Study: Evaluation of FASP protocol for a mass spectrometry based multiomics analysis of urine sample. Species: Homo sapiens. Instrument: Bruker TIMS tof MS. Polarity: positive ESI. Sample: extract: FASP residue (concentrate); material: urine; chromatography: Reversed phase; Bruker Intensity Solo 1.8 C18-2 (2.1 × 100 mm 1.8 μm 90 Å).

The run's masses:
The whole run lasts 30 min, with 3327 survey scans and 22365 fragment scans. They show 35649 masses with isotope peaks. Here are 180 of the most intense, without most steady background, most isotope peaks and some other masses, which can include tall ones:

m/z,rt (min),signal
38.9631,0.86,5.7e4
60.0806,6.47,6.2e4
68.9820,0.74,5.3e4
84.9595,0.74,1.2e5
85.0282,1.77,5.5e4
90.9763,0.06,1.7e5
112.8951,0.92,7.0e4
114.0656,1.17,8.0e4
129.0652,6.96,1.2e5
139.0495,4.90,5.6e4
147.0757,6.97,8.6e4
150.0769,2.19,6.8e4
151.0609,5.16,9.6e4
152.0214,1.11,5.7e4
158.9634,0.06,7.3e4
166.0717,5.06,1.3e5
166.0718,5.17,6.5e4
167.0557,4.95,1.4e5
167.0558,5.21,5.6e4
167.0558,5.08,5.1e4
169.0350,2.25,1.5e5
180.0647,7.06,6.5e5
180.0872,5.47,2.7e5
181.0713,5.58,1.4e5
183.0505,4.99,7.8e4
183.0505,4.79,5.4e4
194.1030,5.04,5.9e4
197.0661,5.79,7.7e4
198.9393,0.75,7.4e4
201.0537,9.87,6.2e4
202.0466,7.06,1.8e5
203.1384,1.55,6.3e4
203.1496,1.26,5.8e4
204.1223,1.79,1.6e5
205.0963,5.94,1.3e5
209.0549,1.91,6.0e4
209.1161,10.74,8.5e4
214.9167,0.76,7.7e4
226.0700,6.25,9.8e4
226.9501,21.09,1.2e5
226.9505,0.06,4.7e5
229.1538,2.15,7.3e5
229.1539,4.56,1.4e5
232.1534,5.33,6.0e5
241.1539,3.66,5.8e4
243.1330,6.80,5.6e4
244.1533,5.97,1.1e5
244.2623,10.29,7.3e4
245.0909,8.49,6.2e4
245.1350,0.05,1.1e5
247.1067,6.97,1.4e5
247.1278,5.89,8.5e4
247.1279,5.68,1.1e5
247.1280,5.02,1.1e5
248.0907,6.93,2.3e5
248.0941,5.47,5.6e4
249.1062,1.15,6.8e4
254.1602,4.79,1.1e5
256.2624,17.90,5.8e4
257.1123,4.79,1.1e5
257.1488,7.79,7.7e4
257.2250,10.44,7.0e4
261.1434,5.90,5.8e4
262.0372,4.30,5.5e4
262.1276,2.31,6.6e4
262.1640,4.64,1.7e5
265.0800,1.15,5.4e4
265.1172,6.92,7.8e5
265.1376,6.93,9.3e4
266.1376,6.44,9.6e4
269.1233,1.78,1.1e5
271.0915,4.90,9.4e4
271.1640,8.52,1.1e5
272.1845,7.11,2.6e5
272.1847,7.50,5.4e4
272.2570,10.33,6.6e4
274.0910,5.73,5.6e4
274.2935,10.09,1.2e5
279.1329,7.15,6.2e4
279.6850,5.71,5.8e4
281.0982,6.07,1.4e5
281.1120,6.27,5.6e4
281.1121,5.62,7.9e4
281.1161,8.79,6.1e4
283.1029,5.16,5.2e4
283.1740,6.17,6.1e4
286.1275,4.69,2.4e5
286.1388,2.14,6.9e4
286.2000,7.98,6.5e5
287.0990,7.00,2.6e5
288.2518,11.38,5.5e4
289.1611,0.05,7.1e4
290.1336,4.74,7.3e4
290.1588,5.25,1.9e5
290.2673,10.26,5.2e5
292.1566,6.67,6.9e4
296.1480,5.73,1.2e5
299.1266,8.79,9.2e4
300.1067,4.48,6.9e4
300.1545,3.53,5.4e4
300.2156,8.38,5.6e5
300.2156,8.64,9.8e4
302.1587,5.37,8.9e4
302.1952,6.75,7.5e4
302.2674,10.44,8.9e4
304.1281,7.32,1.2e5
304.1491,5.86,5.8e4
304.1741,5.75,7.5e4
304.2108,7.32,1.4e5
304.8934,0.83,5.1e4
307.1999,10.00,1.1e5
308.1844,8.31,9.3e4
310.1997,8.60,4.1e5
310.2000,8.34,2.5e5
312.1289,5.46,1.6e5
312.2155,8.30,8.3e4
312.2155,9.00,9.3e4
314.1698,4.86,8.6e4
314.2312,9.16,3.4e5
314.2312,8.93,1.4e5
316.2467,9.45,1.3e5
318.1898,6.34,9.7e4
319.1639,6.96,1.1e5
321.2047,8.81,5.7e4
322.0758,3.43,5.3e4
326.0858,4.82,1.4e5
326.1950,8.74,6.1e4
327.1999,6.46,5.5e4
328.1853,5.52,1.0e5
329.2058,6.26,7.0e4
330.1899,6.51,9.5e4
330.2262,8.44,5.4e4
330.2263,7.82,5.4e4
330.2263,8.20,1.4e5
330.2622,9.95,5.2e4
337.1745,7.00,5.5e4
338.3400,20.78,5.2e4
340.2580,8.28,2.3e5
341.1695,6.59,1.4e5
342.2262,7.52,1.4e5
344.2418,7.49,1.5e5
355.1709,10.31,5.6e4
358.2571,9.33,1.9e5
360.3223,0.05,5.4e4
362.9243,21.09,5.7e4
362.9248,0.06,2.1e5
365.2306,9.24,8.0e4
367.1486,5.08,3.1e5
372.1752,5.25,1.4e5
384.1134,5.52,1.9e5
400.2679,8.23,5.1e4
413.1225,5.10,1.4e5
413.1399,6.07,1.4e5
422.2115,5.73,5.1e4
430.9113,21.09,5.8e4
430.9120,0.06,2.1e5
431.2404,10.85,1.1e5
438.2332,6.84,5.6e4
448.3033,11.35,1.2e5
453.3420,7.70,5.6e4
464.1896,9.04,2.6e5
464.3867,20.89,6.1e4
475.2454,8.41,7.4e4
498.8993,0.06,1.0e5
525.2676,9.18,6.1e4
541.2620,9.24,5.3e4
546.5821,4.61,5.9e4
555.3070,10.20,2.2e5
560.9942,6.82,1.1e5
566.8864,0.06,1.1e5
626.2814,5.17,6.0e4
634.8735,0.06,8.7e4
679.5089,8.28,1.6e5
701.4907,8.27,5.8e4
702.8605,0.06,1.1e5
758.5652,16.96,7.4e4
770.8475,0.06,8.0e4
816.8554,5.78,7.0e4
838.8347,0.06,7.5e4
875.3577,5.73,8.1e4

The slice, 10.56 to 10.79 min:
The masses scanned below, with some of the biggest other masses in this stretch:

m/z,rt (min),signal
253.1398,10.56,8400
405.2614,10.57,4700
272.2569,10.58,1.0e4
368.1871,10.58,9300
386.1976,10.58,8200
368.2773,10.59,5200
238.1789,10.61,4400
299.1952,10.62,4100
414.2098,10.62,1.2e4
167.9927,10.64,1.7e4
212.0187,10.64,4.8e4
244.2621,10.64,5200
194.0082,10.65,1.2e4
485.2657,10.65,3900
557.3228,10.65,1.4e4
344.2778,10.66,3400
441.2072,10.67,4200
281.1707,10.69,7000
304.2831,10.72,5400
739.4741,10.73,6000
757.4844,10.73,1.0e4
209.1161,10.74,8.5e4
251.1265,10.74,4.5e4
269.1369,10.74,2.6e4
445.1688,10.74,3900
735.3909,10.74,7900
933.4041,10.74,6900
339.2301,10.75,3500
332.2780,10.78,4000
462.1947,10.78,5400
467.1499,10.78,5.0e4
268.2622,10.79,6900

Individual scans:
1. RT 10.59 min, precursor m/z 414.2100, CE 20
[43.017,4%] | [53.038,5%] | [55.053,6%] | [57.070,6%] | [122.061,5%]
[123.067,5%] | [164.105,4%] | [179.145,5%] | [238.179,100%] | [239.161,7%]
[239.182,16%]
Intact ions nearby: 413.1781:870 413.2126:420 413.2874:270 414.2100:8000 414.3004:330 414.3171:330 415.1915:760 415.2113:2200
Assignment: Ion formula probably C20H32NO8+.
Annotated peaks:
  43.017: C2H3O+
  53.038: C4H5+
  55.053: C4H7+
  57.070: C4H9+
  238.179: C14H24NO2+

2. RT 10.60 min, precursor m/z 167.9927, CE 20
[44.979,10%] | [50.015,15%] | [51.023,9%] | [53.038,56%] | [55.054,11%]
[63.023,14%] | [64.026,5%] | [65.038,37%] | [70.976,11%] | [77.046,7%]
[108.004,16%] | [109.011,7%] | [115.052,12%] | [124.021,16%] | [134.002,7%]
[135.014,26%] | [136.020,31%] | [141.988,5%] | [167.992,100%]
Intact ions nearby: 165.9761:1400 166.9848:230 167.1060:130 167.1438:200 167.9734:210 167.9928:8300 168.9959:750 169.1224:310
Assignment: The ion is C7H6NS2+. Possibly formed in the source.

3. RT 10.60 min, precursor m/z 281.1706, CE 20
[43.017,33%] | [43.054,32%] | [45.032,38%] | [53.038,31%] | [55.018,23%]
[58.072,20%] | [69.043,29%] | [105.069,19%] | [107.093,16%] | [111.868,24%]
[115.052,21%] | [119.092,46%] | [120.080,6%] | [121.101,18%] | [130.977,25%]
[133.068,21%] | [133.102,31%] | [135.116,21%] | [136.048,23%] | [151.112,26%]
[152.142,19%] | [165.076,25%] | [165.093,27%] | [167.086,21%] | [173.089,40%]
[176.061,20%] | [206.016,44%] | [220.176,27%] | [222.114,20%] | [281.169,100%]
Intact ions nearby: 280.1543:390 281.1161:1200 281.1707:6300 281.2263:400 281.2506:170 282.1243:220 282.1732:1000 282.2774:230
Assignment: Fragments with one fitting formula: 55.018 C3H3O+, 53.038 C4H5+, 43.054 C3H7+.

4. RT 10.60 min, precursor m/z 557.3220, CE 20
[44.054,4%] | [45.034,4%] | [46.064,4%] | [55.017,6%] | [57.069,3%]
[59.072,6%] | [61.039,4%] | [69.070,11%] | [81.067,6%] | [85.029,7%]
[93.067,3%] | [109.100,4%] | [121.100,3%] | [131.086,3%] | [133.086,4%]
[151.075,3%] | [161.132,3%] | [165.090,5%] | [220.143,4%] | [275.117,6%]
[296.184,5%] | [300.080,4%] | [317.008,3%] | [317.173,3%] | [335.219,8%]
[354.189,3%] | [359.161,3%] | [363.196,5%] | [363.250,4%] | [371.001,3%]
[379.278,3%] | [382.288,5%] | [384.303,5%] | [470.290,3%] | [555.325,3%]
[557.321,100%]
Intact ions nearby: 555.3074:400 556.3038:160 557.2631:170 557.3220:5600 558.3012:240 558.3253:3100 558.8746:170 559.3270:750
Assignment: Fragments with one fitting formula: 161.132 C12H17+, 151.075 C9H11O2+, 133.086 C6H13O3+, 121.100 C9H13+, 109.100 C8H13+, 69.070 C5H9+, 55.017 C3H3O+. Often a marker: 133.086 (polyethylene glycol unit); isomers are possible.

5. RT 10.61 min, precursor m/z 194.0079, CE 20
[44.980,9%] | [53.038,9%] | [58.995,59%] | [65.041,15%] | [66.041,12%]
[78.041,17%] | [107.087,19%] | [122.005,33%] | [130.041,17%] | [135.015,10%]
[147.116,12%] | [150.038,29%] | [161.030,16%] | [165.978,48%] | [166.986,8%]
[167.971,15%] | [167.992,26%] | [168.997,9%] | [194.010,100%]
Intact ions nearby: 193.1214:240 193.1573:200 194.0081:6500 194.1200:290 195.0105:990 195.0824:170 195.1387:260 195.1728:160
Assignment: Ion formula probably C9H8NS2+. Another ion of the same compound would help confirm this.
Annotated peaks:
  44.980: CHS+
  53.038: C4H5+
  58.995: C2H3S+
  122.005: C6H4NS+ (C3H4S lost)
  165.978: C7H4NS2+ (C2H4 lost)
  166.986: C7H5NS2+•
  167.992: C7H6NS2+ (C2H2 lost)
  194.010: C9H8NS2+ precursor

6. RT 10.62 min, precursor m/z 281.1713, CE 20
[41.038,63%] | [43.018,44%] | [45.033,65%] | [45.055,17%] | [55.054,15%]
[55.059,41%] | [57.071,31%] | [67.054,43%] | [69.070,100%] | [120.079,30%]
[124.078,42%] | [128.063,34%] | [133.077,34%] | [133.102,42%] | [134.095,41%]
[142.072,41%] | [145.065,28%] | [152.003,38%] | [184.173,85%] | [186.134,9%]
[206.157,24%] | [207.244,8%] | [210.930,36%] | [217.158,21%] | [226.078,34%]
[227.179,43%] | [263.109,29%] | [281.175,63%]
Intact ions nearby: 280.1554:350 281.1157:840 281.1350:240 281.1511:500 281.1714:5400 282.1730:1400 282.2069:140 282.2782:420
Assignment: Fragments with one fitting formula: 134.095 C9H12N+, 67.054 C5H7+, 55.054 C4H7+, 45.033 C2H5O+, 43.018 C2H3O+, 41.038 C3H5+.

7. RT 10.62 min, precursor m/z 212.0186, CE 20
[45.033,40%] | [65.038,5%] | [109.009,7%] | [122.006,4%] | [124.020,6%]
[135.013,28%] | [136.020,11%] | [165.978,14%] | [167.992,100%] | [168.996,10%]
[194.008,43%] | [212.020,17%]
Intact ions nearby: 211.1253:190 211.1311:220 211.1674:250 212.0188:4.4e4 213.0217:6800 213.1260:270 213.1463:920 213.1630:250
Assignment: [M+H]+ of C9H9NOS2; best candidate, uncertain: 2-(1,3-benzothiazol-2-ylsulfanyl)ethanol, OCCSc1nc2ccccc2s1. Likely class: Benzothiazoles.
Annotated peaks:
  45.033: C2H5O+
  65.038: C5H5+
  122.006: C6H4NS+ (C3H6OS lost)
  124.020: C6H6NS+ (C3H4OS lost)
  135.013: C7H5NS+•
  136.020: C7H6NS+ (C2H4OS lost)
  165.978: C7H4NS2+ (C2H6O lost)
  167.992: C7H6NS2+ (C2H4O lost)
  194.008: C9H8NS2+ (H2O lost)
  212.020: C9H10NOS2+ precursor
Candidates for C9H9NOS2 [M+H]+, with the chance of each:
  2-(1,3-benzothiazol-2-ylsulfanyl)ethanol, OCCSc1nc2ccccc2s1, p=0.63
  none of these, p=0.37

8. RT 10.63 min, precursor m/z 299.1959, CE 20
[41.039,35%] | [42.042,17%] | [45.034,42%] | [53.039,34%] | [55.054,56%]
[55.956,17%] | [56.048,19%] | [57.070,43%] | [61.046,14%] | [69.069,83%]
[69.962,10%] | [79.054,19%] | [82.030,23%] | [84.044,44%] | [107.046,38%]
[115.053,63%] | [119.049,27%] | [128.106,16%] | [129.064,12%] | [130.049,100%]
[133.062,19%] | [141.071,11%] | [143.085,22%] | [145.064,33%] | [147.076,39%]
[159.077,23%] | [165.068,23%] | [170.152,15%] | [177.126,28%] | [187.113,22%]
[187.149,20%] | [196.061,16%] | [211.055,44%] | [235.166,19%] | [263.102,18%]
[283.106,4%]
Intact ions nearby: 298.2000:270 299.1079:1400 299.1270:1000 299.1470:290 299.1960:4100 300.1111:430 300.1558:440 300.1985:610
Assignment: The ion is C15H27N2O4+. Likely class: Carboxylic acids and derivatives. This scan alone may not settle the call.
Annotated peaks:
  41.039: C3H5+
  45.034: C2H5O+
  53.039: C4H5+
  55.054: C4H7+
  57.070: C4H9+
  69.069: C5H9+
  79.054: C6H7+
  84.044: C4H6NO+
  115.053: C9H7+
  119.049: C8H7O+
  128.106: C7H14NO+
  130.049: C5H8NO3+
  143.085: C11H11+
  145.064: C10H9O+
  147.076: C5H11N2O3+
  177.126: C12H17O+

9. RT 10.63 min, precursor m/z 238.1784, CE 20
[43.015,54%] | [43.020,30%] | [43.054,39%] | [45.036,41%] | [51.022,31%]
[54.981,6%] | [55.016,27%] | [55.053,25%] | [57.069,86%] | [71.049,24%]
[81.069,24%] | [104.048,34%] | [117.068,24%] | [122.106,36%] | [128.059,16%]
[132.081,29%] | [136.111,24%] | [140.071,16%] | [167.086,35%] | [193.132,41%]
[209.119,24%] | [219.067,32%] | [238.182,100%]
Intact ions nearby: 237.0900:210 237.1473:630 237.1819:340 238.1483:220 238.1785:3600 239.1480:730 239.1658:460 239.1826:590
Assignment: Appears at about the same time as scan 1, whose fragments include this mass, so it may be a piece broken off in the ion source. From this scan alone: Fragments with one fitting formula: 140.071 C7H10NO2+, 136.111 C9H14N+, 81.069 C6H9+, 71.049 C4H7O+, 57.069 C4H9+, 51.022 C4H3+, 43.054 C3H7+.

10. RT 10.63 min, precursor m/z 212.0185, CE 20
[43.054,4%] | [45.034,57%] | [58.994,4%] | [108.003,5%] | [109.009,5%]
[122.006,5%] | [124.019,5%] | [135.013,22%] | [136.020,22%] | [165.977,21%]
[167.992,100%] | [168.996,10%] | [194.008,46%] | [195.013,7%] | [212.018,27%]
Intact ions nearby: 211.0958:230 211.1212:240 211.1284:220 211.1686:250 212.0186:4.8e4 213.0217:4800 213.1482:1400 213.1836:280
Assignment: [M+H]+ of C9H9NOS2; best candidate, uncertain: 2-(1,3-benzothiazol-2-ylsulfanyl)ethanol, OCCSc1nc2ccccc2s1. Likely class: Benzothiazoles.
Annotated peaks:
  43.054: C3H7+
  45.034: C2H5O+
  58.994: C2H3S+
  122.006: C6H4NS+ (C3H6OS lost)
  135.013: C7H5NS+•
  136.020: C7H6NS+ (C2H4OS lost)
  165.977: C7H4NS2+ (C2H6O lost)
  167.992: C7H6NS2+ (C2H4O lost)
  194.008: C9H8NS2+ (H2O lost)
  212.018: C9H10NOS2+ precursor
Candidates for C9H9NOS2 [M+H]+, with the chance of each:
  2-(1,3-benzothiazol-2-ylsulfanyl)ethanol, OCCSc1nc2ccccc2s1, p=0.63
  none of these, p=0.37

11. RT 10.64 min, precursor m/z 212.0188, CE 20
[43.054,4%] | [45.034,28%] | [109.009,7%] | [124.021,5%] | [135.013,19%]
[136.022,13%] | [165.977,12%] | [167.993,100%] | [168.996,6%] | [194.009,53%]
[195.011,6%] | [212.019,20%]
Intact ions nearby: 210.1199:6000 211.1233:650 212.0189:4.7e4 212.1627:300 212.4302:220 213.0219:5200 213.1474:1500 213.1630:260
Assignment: [M+H]+ of C9H9NOS2; best candidate, uncertain: 2-(1,3-benzothiazol-2-ylsulfanyl)ethanol, OCCSc1nc2ccccc2s1. Likely class: Benzothiazoles.
Annotated peaks:
  43.054: C3H7+
  45.034: C2H5O+
  109.009: C6H5S+
  124.021: C6H6NS+ (C3H4OS lost)
  135.013: C7H5NS+•
  136.022: C7H6NS+ (C2H4OS lost)
  165.977: C7H4NS2+ (C2H6O lost)
  167.993: C7H6NS2+ (C2H4O lost)
  194.009: C9H8NS2+ (H2O lost)
  212.019: C9H10NOS2+ precursor
Candidates for C9H9NOS2 [M+H]+, with the chance of each:
  2-(1,3-benzothiazol-2-ylsulfanyl)ethanol, OCCSc1nc2ccccc2s1, p=0.63
  none of these, p=0.37

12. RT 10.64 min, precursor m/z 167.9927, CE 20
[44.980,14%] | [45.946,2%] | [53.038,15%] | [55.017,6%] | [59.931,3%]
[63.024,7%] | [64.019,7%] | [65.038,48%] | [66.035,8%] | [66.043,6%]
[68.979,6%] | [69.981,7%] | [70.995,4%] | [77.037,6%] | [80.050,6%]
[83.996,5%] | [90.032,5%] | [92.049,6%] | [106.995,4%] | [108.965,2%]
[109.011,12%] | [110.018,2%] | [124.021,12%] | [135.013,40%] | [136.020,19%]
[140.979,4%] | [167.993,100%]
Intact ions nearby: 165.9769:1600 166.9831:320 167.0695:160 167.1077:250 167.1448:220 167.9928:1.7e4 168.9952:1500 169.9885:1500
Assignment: Appears at about the same time as scan 7, which has this ion among its fragments, so it may be a piece broken off in the ion source. Going by this scan only: The ion is C7H6NS2+. Likely class: Benzothiazoles. Possibly formed in the source.
Annotated peaks:
  44.980: CHS+
  63.024: C5H3+
  64.019: C4H2N+
  65.038: C5H5+
  68.979: C3HS+ (C4H5NS lost)
  70.995: C3H3S+ (C4H3NS lost)
  77.037: C6H5+ (CHNS2 lost)
  92.049: C6H6N+ (CS2 lost)
  109.011: C6H5S+ (CHNS lost)
  124.021: C6H6NS+ (CS lost)
  135.013: C7H5NS+•
  136.020: C7H6NS+ (S lost)
  167.993: C7H6NS2+ precursor

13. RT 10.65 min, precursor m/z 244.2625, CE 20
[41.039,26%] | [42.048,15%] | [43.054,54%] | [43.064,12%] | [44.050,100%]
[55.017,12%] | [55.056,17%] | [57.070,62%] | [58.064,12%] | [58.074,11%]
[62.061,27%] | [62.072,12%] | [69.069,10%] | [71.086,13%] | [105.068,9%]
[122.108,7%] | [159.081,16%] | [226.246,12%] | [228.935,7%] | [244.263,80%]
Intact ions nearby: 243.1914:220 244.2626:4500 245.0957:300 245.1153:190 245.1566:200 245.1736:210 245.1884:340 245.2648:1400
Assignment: Ion formula probably C15H34NO+. This scan alone may not settle the call.
Annotated peaks:
  41.039: C3H5+
  43.054: C3H7+
  44.050: C2H6N+
  57.070: C4H9+
  58.064: C3H8N+
  69.069: C5H9+
  71.086: C5H11+
  244.263: C15H34NO+ precursor

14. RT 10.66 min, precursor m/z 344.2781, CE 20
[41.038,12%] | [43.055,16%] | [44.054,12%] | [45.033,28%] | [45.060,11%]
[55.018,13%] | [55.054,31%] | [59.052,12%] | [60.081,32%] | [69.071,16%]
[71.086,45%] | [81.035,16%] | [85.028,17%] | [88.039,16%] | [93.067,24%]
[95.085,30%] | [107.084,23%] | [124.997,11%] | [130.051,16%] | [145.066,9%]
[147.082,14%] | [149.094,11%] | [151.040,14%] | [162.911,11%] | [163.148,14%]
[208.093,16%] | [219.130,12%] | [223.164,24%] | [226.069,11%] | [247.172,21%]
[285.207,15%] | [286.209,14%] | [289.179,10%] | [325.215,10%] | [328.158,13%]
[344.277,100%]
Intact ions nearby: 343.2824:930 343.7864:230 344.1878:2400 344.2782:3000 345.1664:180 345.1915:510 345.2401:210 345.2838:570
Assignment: Ion formula probably C19H38NO4+. The spectrum may be mixed.

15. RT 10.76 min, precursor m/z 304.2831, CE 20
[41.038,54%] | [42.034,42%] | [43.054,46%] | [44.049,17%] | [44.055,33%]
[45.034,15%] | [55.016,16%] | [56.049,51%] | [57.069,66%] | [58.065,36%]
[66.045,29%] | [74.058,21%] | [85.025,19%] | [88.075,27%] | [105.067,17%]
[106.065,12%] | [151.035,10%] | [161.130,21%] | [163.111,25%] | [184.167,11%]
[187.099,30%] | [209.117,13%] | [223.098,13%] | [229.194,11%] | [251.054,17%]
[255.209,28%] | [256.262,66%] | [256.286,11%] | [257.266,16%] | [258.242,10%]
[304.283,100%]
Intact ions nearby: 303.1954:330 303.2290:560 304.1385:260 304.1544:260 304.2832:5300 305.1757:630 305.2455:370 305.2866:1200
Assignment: Ion formula probably C17H38NO3+.
Annotated peaks:
  41.038: C3H5+
  42.034: C2H4N+
  43.054: C3H7+
  44.049: C2H6N+
  45.034: C2H5O+
  56.049: C3H6N+
  57.069: C4H9+
  58.065: C3H8N+
  88.075: C4H10NO+
  256.262: C16H34NO+ (CH4O2 lost)
  258.242: C15H32NO2+ (C2H6O lost)
  304.283: C17H38NO3+ precursor

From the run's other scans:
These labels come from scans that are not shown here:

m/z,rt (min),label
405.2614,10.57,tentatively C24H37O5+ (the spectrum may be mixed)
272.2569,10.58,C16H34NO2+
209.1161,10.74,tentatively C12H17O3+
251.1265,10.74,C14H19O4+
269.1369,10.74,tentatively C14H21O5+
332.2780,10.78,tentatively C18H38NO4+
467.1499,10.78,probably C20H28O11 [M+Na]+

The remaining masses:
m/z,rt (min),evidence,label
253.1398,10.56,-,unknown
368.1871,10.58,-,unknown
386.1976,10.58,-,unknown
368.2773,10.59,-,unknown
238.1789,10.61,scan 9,unknown
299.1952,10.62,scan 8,probably C15H27N2O4+
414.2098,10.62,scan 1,tentatively C20H32NO8+
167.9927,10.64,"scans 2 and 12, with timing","C7H6NS2+, probably an in-source fragment of the molecule that gives 212.0187 (tentatively 2-(1,3-benzothiazol-2-ylsulfanyl)ethanol), usually a lab contaminant"
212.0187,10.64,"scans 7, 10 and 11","tentatively 2-(1,3-benzothiazol-2-ylsulfanyl)ethanol, C9H9NOS2 [M+H]+, usually a lab contaminant"
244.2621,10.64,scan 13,tentatively C15H34NO+
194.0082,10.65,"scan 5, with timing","C9H8NS2+, probably an in-source fragment of the molecule that gives 212.0187 (tentatively 2-(1,3-benzothiazol-2-ylsulfanyl)ethanol), usually a lab contaminant"
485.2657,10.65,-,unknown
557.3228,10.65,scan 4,unknown
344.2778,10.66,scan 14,tentatively C19H38NO4+ (the spectrum may be mixed)
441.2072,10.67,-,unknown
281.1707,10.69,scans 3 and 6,unknown
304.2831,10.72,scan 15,tentatively C17H38NO3+
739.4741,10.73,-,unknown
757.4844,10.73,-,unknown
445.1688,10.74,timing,probably [M+H]+ of the molecule that gives 467.1499 (C20H28O11)
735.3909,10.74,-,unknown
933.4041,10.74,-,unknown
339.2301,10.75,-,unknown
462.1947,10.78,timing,probably [M+NH4]+ of the molecule that gives 467.1499 (C20H28O11)
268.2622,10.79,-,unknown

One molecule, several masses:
- At 10.64 min, 3 masses probably come from one molecule, tentatively 2-(1,3-benzothiazol-2-ylsulfanyl)ethanol (C9H9NOS2), usually a lab contaminant: 212.0187 [M+H]+, 167.9927 fragment and 194.0082 fragment.
- At 10.78 min, 3 masses probably come from one molecule, C20H28O11: 467.1499 [M+Na]+, 445.1688 [M+H]+ and 462.1947 [M+NH4]+.